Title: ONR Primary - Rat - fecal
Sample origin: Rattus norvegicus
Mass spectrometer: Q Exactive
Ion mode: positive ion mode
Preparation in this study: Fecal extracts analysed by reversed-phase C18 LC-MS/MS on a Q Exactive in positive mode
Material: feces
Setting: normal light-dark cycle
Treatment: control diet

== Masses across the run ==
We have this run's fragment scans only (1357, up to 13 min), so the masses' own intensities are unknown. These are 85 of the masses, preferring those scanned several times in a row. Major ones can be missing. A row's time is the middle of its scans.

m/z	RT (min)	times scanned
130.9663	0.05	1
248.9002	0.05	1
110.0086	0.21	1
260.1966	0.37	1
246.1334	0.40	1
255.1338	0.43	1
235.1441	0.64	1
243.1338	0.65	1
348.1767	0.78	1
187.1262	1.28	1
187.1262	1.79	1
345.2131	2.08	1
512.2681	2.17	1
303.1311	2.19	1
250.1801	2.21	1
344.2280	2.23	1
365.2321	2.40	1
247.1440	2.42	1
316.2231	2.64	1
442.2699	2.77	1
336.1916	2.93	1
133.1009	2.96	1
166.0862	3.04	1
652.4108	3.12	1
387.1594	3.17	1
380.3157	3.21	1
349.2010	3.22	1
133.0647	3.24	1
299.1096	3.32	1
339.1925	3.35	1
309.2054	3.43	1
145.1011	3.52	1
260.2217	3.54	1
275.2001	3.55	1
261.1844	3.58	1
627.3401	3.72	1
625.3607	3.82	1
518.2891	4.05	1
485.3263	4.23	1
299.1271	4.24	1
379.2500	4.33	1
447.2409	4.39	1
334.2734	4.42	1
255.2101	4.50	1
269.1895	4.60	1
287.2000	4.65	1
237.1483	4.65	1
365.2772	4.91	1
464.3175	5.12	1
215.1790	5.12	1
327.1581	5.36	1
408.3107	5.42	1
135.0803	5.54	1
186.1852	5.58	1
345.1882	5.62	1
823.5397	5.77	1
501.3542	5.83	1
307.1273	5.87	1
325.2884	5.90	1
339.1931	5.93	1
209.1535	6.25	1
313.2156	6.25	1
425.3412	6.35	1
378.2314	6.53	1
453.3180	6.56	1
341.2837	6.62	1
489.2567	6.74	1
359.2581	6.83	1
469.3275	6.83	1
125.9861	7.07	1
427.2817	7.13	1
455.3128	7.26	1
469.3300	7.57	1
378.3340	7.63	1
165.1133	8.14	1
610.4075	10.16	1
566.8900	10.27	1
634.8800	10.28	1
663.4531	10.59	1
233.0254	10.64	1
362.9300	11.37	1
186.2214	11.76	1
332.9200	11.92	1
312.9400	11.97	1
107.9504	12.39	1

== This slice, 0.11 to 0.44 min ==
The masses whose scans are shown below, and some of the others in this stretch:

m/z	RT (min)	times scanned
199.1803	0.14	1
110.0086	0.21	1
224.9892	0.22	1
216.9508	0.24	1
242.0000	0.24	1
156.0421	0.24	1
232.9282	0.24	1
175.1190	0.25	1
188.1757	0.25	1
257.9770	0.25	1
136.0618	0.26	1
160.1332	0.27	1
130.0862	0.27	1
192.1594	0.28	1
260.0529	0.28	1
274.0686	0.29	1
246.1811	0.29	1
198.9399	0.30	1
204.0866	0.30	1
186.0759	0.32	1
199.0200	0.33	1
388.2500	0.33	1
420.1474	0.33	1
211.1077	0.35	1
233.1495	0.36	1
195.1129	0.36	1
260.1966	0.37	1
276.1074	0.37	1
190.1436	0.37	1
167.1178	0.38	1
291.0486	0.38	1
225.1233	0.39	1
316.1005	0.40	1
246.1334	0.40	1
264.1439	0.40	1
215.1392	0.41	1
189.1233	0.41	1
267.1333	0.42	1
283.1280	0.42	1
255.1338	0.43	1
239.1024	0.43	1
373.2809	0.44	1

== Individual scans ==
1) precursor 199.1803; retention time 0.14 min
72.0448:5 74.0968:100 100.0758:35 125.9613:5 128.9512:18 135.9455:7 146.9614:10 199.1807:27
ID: Ion C11H23N2O+, likely [M+H]+ of C11H22N2O; structure open. (p = 0.98). Class: Organic carbonic acids and derivatives.
Chance of each structure for C11H22N2O [M+H]+: 18% 3-cyclohexyl-1,1-diethylurea, CCN(CC)C(=O)NC1CCCCC1; 82% something else
Annotated peaks: m/z 199.1807 C11H23N2O+ (precursor); m/z 100.0758 C5H10NO+; m/z 74.0968 C4H12N+; m/z 72.0448 C3H6NO+

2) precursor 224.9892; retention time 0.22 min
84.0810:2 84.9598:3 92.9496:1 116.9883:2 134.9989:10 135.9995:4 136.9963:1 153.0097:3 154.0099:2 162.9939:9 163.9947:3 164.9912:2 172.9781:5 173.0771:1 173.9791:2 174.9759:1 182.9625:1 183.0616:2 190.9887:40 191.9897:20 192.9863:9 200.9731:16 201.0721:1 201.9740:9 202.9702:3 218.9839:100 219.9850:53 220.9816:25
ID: Probably not a sample metabolite as such: iron adduct ion, FeC8H11NOS+. (p = 0.83)

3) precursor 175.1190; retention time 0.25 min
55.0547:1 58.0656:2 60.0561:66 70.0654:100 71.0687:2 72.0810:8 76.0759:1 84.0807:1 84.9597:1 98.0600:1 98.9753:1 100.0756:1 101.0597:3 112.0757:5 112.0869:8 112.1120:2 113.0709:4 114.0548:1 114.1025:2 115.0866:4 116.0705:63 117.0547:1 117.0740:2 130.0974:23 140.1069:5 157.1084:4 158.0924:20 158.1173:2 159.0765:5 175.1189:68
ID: Putatively Arginine (C6H14N4O2, [M+H]+): N=C(N)NCCCC(N)C(=O)O. Compound class: Organic acids and derivatives > Carboxylic acids and derivatives.
Annotated peaks: m/z 175.1189 C6H15N4O2+ (precursor); m/z 158.0924 C6H12N3O2+; m/z 157.1084 C6H13N4O+; m/z 130.0974 C5H12N3O+; m/z 116.0705 C5H10NO2+; m/z 115.0866 C5H11N2O+; m/z 114.1025 C5H12N3+; m/z 113.0709 C5H9N2O+; m/z 112.0869 C5H10N3+; m/z 72.0810 C4H10N+; m/z 70.0654 C4H8N+

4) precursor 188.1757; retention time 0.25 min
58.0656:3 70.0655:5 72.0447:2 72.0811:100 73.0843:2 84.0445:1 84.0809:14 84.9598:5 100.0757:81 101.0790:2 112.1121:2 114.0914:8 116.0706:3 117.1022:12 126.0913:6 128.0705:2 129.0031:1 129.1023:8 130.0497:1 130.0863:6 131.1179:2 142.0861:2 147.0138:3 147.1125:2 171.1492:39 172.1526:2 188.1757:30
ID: Putatively N1-Acetylspermidine (C9H21N3O, [M+H]+): CC(=O)NCCCNCCCCN. Class: Organic acids and derivatives / Carboximidic acids and derivatives.
Annotated peaks: m/z 188.1757 C9H22N3O+ (precursor); m/z 171.1492 C9H19N2O+; m/z 131.1179 C6H15N2O+; m/z 129.1023 C6H13N2O+; m/z 117.1022 C5H13N2O+; m/z 114.0914 C6H12NO+; m/z 112.1121 C7H14N+; m/z 100.0757 C5H10NO+; m/z 84.0809 C5H10N+; m/z 72.0811 C4H10N+; m/z 72.0447 C3H6NO+; m/z 70.0655 C4H8N+; m/z 58.0656 C3H8N+

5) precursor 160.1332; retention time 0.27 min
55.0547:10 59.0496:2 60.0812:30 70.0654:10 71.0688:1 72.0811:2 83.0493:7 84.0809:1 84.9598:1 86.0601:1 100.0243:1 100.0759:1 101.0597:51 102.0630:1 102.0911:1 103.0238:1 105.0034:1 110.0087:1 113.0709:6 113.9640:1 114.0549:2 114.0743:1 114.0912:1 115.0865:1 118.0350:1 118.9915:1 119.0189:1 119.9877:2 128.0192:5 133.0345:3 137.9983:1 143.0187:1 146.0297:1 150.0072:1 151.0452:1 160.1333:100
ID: The ion is C8H18NO2+. (p = 1.00).
Annotated peaks: m/z 160.1333 C8H18NO2+ (precursor); m/z 101.0597 C5H9O2+; m/z 83.0493 C5H7O+; m/z 72.0811 C4H10N+; m/z 70.0654 C4H8N+; m/z 60.0812 C3H10N+; m/z 55.0547 C4H7+

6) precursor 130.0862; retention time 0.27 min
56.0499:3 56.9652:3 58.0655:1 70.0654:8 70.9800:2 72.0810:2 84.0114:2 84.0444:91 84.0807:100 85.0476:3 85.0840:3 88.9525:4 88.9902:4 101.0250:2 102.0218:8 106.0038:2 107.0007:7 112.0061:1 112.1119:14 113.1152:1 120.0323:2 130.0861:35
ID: Ion C6H12NO2+, likely [M+H]+ of C6H11NO2; structure open. (p = 0.96). Class: Carboxylic acids and derivatives.
Chance of each structure for C6H11NO2 [M+H]+: 34% Pipecolic acid, O=C(O)C1CCCCN1; 66% something else
Annotated peaks: m/z 130.0861 C6H12NO2+ (precursor); m/z 84.0807 C5H10N+; m/z 84.0444 C4H6NO+; m/z 70.0654 C4H8N+

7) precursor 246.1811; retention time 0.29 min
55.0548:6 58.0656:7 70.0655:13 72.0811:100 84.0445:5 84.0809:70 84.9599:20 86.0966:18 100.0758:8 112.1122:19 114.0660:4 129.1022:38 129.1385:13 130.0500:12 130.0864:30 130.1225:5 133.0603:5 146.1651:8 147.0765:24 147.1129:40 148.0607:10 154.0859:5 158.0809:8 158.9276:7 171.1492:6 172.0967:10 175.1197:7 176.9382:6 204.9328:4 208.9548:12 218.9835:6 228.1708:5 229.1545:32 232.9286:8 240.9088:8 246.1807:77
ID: Ion C11H24N3O3+, likely [M+H]+ of C11H23N3O3; structure open. (p = 0.91). Class: Carboxylic acids and derivatives.
Chance of each structure for C11H23N3O3 [M+H]+: 39% Valyllysine, CC(C)C(N)C(=O)NC(CCCCN)C(=O)O; 5% Lysylvaline, CC(C)C(NC(=O)C(N)CCCCN)C(=O)O; 56% something else
Annotated peaks: m/z 246.1807 C11H24N3O3+ (precursor); m/z 229.1545 C11H21N2O3+; m/z 228.1708 C11H22N3O2+; m/z 172.0967 C8H14NO3+; m/z 171.1492 C9H19N2O+; m/z 158.0809 C7H12NO3+; m/z 154.0859 C8H12NO2+; m/z 147.1129 C6H15N2O2+; m/z 147.0765 C5H11N2O3+; m/z 146.1651 C7H20N3+; m/z 133.0603 C4H9N2O3+; m/z 130.1225 C7H16NO+; m/z 130.0864 C6H12NO2+; m/z 130.0500 C5H8NO3+; m/z 129.1385 C7H17N2+; m/z 129.1022 C6H13N2O+; m/z 114.0660 C4H8N3O+; m/z 112.1122 C7H14N+; m/z 100.0758 C5H10NO+; m/z 86.0966 C5H12N+; m/z 84.0809 C5H10N+; m/z 84.0445 C4H6NO+; m/z 72.0811 C4H10N+; m/z 70.0655 C4H8N+; m/z 58.0656 C3H8N+; m/z 55.0548 C4H7+

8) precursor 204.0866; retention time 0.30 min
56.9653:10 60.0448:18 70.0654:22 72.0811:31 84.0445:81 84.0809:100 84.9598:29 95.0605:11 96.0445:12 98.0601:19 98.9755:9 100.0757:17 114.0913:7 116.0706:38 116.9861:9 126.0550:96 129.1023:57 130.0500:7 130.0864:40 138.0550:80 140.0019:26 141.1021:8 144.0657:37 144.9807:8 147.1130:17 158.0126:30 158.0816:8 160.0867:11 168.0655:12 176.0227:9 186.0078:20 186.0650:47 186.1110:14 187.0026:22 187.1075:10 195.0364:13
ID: The ion is C8H14NO5+. (p = 1.00).
Chance of each structure for C8H15NO6 [M+H-H2O]+: 11% N-acetylglucosamine, CC(=O)NC1C(O)OC(CO)C(O)C1O; 89% something else
Annotated peaks: m/z 168.0655 C8H10NO3+; m/z 158.0816 C7H12NO3+; m/z 144.0657 C6H10NO3+; m/z 138.0550 C7H8NO2+; m/z 130.0864 C6H12NO2+; m/z 130.0500 C5H8NO3+; m/z 126.0550 C6H8NO2+; m/z 116.0706 C5H10NO2+; m/z 114.0913 C6H12NO+; m/z 100.0757 C5H10NO+; m/z 98.0601 C5H8NO+; m/z 96.0445 C5H6NO+; m/z 84.0809 C5H10N+; m/z 84.0445 C4H6NO+; m/z 72.0811 C4H10N+; m/z 70.0654 C4H8N+; m/z 60.0448 C2H6NO+

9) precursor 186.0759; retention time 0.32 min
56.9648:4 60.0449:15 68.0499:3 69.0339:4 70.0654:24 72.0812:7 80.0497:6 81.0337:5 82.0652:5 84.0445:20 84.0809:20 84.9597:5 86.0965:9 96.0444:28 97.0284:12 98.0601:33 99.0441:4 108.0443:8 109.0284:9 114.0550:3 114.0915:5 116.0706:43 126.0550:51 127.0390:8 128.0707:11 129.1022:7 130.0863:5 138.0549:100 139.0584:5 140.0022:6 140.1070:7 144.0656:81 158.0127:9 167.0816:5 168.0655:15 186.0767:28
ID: The ion is C8H12NO4+. (p = 1.00).
Annotated peaks: m/z 186.0767 C8H12NO4+ (precursor); m/z 168.0655 C8H10NO3+; m/z 144.0656 C6H10NO3+; m/z 138.0549 C7H8NO2+; m/z 130.0863 C6H12NO2+; m/z 128.0707 C6H10NO2+; m/z 127.0390 C6H7O3+; m/z 126.0550 C6H8NO2+; m/z 116.0706 C5H10NO2+; m/z 114.0915 C6H12NO+; m/z 109.0284 C6H5O2+; m/z 108.0443 C6H6NO+; m/z 99.0441 C5H7O2+; m/z 98.0601 C5H8NO+; m/z 97.0284 C5H5O2+; m/z 96.0444 C5H6NO+; m/z 86.0965 C5H12N+; m/z 84.0809 C5H10N+; m/z 84.0445 C4H6NO+; m/z 82.0652 C5H8N+; m/z 81.0337 C5H5O+; m/z 80.0497 C5H6N+; m/z 72.0812 C4H10N+; m/z 70.0654 C4H8N+; m/z 60.0449 C2H6NO+

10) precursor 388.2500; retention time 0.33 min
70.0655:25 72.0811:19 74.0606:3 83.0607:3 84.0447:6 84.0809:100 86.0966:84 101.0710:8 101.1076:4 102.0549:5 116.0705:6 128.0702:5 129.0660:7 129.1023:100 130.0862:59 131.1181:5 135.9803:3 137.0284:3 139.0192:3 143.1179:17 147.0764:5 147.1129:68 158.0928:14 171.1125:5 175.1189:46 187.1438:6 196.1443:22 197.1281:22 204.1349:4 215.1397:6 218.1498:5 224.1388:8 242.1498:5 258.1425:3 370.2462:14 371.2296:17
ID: Low-mass fragments fit 158.0928 C6H12N3O2+, 147.1129 C6H15N2O2+, 143.1179 C7H15N2O+, 131.1181 C6H15N2O+, 130.0862 C6H12NO2+, 129.1023 C6H13N2O+, 129.0660 C5H9N2O2+, 116.0705 C5H10NO2+, 101.0710 C4H9N2O+, 86.0966 C5H12N+, 84.0809 C5H10N+, 84.0447 C4H6NO+, 72.0811 C4H10N+, 70.0655 C4H8N+. Often a marker: 86.0966 (leucine or isoleucine immonium), 84.0809 (lysine or pipecolate immonium), 70.0655 (proline immonium); isomers are possible. No formula scored well. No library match.

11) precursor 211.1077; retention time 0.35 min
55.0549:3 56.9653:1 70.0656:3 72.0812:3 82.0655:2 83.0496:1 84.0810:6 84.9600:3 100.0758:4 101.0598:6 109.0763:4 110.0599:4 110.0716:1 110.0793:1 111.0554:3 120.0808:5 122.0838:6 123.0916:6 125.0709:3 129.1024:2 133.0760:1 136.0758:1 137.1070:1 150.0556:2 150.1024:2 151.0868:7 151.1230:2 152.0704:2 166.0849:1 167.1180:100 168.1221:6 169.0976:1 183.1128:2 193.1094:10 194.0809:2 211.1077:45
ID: The ion is C10H15N2O3+. (p = 0.99).
Annotated peaks: m/z 211.1077 C10H15N2O3+ (precursor); m/z 167.1180 C9H15N2O+; m/z 151.0868 C8H11N2O+; m/z 123.0916 C7H11N2+; m/z 120.0808 C8H10N+; m/z 110.0599 C6H8NO+; m/z 101.0598 C5H9O2+; m/z 100.0758 C5H10NO+; m/z 84.0810 C5H10N+

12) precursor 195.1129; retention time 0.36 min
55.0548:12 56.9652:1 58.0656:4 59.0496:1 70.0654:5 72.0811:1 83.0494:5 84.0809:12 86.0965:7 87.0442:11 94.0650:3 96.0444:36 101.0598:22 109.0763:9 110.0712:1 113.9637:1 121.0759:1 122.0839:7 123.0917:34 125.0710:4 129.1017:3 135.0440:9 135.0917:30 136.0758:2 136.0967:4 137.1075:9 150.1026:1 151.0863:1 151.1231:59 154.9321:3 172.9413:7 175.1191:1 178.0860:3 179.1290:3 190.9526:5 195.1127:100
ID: The ion is C10H15N2O2+. (p = 0.99).
Annotated peaks: m/z 195.1127 C10H15N2O2+ (precursor); m/z 178.0860 C10H12NO2+; m/z 151.1231 C9H15N2+; m/z 137.1075 C8H13N2+; m/z 136.0758 C8H10NO+; m/z 135.0917 C8H11N2+; m/z 135.0440 C8H7O2+; m/z 129.1017 C6H13N2O+; m/z 125.0710 C6H9N2O+; m/z 123.0917 C7H11N2+; m/z 122.0839 C7H10N2+•; m/z 109.0763 C6H9N2+; m/z 101.0598 C5H9O2+; m/z 96.0444 C5H6NO+; m/z 94.0650 C6H8N+; m/z 87.0442 C4H7O2+; m/z 86.0965 C5H12N+; m/z 84.0809 C5H10N+; m/z 83.0494 C5H7O+; m/z 70.0654 C4H8N+; m/z 58.0656 C3H8N+; m/z 55.0548 C4H7+

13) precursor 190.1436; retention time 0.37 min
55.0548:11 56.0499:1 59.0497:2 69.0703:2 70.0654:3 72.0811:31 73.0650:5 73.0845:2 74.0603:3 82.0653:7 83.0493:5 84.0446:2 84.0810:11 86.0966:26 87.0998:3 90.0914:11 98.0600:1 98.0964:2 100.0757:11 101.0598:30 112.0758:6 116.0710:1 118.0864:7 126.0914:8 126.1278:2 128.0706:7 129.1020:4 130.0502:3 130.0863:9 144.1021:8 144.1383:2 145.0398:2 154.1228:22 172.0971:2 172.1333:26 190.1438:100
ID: Ion C9H20NO3+, likely [M+H]+ of C9H19NO3; structure open. (p = 0.99).
Chance of each structure for C9H19NO3 [M+H]+: 8% CC(O)C(C)NCCCCC(=O)O (in silico); 7% 5-(4-hydroxybutylamino)pentanoic acid, O=C(O)CCCCNCCCCO; 85% something else
Annotated peaks: m/z 190.1438 C9H20NO3+ (precursor); m/z 172.1333 C9H18NO2+; m/z 154.1228 C9H16NO+; m/z 144.1383 C8H18NO+; m/z 144.1021 C7H14NO2+; m/z 130.0863 C6H12NO2+; m/z 128.0706 C6H10NO2+; m/z 126.1278 C8H16N+; m/z 126.0914 C7H12NO+; m/z 118.0864 C5H12NO2+; m/z 116.0710 C5H10NO2+; m/z 112.0758 C6H10NO+; m/z 101.0598 C5H9O2+; m/z 100.0757 C5H10NO+; m/z 98.0964 C6H12N+; m/z 98.0600 C5H8NO+; m/z 90.0914 C4H12NO+; m/z 86.0966 C5H12N+; m/z 84.0810 C5H10N+; m/z 84.0446 C4H6NO+; m/z 83.0493 C5H7O+; m/z 82.0653 C5H8N+; m/z 74.0603 C3H8NO+; m/z 73.0650 C4H9O+; m/z 72.0811 C4H10N+; m/z 70.0654 C4H8N+; m/z 69.0703 C5H9+; m/z 59.0497 C3H7O+; m/z 55.0548 C4H7+

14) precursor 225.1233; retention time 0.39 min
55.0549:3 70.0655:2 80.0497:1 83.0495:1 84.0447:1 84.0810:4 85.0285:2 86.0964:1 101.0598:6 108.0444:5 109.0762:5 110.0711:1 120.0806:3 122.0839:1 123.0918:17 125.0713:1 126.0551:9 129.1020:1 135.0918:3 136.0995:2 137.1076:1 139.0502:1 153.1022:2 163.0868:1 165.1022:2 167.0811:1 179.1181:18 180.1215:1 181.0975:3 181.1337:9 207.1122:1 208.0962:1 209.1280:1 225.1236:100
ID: Ion C11H17N2O3+, likely [M+H]+ of C11H16N2O3; structure open. (p = 0.75).
Annotated peaks: m/z 225.1236 C11H17N2O3+ (precursor); m/z 207.1122 C11H15N2O2+; m/z 181.1337 C10H17N2O+; m/z 181.0975 C9H13N2O2+; m/z 179.1181 C10H15N2O+; m/z 165.1022 C9H13N2O+; m/z 163.0868 C9H11N2O+; m/z 153.1022 C8H13N2O+; m/z 137.1076 C8H13N2+; m/z 136.0995 C8H12N2+•; m/z 135.0918 C8H11N2+; m/z 126.0551 C6H8NO2+; m/z 125.0713 C6H9N2O+; m/z 123.0918 C7H11N2+; m/z 120.0806 C8H10N+; m/z 109.0762 C6H9N2+; m/z 108.0444 C6H6NO+; m/z 101.0598 C5H9O2+; m/z 85.0285 C4H5O2+; m/z 84.0810 C5H10N+; m/z 83.0495 C5H7O+; m/z 70.0655 C4H8N+; m/z 55.0549 C4H7+

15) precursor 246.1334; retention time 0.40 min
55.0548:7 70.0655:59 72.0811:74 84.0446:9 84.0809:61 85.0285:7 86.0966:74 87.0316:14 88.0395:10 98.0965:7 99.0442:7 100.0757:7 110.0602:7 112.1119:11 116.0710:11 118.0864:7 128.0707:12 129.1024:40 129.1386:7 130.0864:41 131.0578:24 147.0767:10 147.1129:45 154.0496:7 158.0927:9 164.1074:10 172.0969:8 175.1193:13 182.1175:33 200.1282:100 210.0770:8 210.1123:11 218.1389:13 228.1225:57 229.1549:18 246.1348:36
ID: The ion is C11H20NO5+. (p = 0.99). Class: Carboxylic acids and derivatives.
Annotated peaks: m/z 246.1348 C11H20NO5+ (precursor); m/z 228.1225 C11H18NO4+; m/z 218.1389 C10H20NO4+; m/z 210.1123 C11H16NO3+; m/z 200.1282 C10H18NO3+; m/z 182.1175 C10H16NO2+; m/z 172.0969 C8H14NO3+; m/z 164.1074 C10H14NO+; m/z 130.0864 C6H12NO2+; m/z 128.0707 C6H10NO2+; m/z 118.0864 C5H12NO2+; m/z 116.0710 C5H10NO2+; m/z 112.1119 C7H14N+; m/z 110.0602 C6H8NO+; m/z 100.0757 C5H10NO+; m/z 99.0442 C5H7O2+; m/z 98.0965 C6H12N+; m/z 88.0395 C3H6NO2+; m/z 86.0966 C5H12N+; m/z 85.0285 C4H5O2+; m/z 84.0809 C5H10N+; m/z 84.0446 C4H6NO+; m/z 72.0811 C4H10N+; m/z 70.0655 C4H8N+; m/z 55.0548 C4H7+

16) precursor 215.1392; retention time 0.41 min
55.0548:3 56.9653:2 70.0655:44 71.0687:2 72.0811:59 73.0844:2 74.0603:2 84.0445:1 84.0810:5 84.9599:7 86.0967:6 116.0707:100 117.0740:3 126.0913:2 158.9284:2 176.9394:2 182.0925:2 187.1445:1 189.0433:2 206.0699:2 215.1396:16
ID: Putatively Valylproline (C10H18N2O3, [M+H]+): O=C(C(N)C(C)C)N1CCCC1C(=O)O Isomers are not excluded. Class: Organic acids and derivatives / Carboxylic acids and derivatives.
Annotated peaks: m/z 215.1396 C10H19N2O3+ (precursor); m/z 116.0707 C5H10NO2+; m/z 86.0967 C5H12N+; m/z 84.0810 C5H10N+; m/z 84.0445 C4H6NO+; m/z 74.0603 C3H8NO+; m/z 72.0811 C4H10N+ valine immonium; m/z 70.0655 C4H8N+ pyrrolinium (proline/pyrrolidine immonium); m/z 55.0548 C4H7+

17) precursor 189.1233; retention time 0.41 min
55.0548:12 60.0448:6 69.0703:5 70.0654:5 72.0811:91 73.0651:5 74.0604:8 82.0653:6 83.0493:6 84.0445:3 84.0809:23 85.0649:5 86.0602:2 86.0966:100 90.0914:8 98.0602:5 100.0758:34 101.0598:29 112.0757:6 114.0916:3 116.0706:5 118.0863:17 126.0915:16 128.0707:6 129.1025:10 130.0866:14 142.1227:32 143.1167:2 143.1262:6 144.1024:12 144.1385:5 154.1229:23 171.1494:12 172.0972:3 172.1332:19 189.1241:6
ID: Ion C8H17N2O3+, likely [M+H]+ of C8H16N2O3; structure open. (p = 0.85). Class: Carboxylic acids and derivatives.
Chance of each structure for C8H16N2O3 [M+H]+: 6% N-alpha-acetyllysine, CC(=O)NC(CCCCN)C(=O)O; 6% 2-(5-aminopentanoylamino)propanoic acid, CC(NC(=O)CCCCN)C(=O)O; 5% Ala-Val, CC(N)C(=O)NC(C(=O)O)C(C)C; 3% 2-(3-aminopropanoylamino)-3-methylbutanoic acid, CC(C)C(NC(=O)CCN)C(=O)O; 80% something else
Annotated peaks: m/z 189.1241 C8H17N2O3+ (precursor); m/z 144.1024 C7H14NO2+; m/z 130.0866 C6H12NO2+; m/z 129.1025 C6H13N2O+; m/z 128.0707 C6H10NO2+; m/z 126.0915 C7H12NO+; m/z 118.0863 C5H12NO2+; m/z 116.0706 C5H10NO2+; m/z 112.0757 C6H10NO+; m/z 101.0598 C5H9O2+; m/z 100.0758 C5H10NO+; m/z 98.0602 C5H8NO+; m/z 90.0914 C4H12NO+; m/z 86.0966 C5H12N+; m/z 85.0649 C5H9O+; m/z 84.0809 C5H10N+; m/z 83.0493 C5H7O+; m/z 82.0653 C5H8N+; m/z 74.0604 C3H8NO+; m/z 73.0651 C4H9O+; m/z 72.0811 C4H10N+; m/z 70.0654 C4H8N+; m/z 69.0703 C5H9+; m/z 60.0448 C2H6NO+; m/z 55.0548 C4H7+

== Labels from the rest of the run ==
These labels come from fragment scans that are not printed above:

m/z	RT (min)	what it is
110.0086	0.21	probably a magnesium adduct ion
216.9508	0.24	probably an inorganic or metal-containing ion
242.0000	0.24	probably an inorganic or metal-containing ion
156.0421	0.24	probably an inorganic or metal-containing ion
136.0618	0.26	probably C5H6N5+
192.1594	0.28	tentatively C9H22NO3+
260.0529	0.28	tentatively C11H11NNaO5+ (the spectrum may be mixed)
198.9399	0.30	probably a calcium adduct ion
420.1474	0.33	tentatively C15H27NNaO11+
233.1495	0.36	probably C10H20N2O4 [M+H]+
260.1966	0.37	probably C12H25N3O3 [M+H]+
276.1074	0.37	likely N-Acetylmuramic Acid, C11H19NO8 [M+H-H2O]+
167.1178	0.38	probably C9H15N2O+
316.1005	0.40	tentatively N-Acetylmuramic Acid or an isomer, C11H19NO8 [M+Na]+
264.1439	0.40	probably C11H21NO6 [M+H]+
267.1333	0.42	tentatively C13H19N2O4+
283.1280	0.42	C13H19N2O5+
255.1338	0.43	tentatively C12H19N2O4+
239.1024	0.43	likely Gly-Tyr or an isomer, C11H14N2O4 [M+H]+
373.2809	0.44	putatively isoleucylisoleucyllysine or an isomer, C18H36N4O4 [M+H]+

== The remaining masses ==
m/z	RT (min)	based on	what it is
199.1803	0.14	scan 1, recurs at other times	probably C11H22N2O [M+H]+ (perhaps background, or a peak's tail)
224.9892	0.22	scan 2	probably an iron adduct ion
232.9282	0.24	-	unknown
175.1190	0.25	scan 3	putatively Arginine, C6H14N4O2 [M+H]+
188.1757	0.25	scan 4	putatively N1-Acetylspermidine, C9H21N3O [M+H]+
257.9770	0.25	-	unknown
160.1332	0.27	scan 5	C8H18NO2+
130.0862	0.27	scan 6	probably C6H11NO2 [M+H]+
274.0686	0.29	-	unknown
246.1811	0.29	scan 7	probably C11H23N3O3 [M+H]+
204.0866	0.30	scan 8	C8H14NO5+
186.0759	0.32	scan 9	C8H12NO4+
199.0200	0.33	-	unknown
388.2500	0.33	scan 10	unknown
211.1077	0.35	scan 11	C10H15N2O3+
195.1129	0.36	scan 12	C10H15N2O2+
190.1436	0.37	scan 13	probably C9H19NO3 [M+H]+
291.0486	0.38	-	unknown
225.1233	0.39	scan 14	probably C11H16N2O3 [M+H]+
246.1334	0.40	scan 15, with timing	probably [M+H-H2O]+ of the molecule that gives 264.1439 (C11H21NO6)
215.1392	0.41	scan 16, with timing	putatively Valylproline, C10H18N2O3 [M+H]+, though it may just be [M+H-H2O]+ of the molecule that gives 233.1495 (C10H20N2O4)
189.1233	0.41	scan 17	probably C8H16N2O3 [M+H]+

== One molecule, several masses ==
- At 0.40 min, 2 masses probably come from one molecule, C11H21NO6: 264.1439 [M+H]+ and 246.1334 [M+H-H2O]+.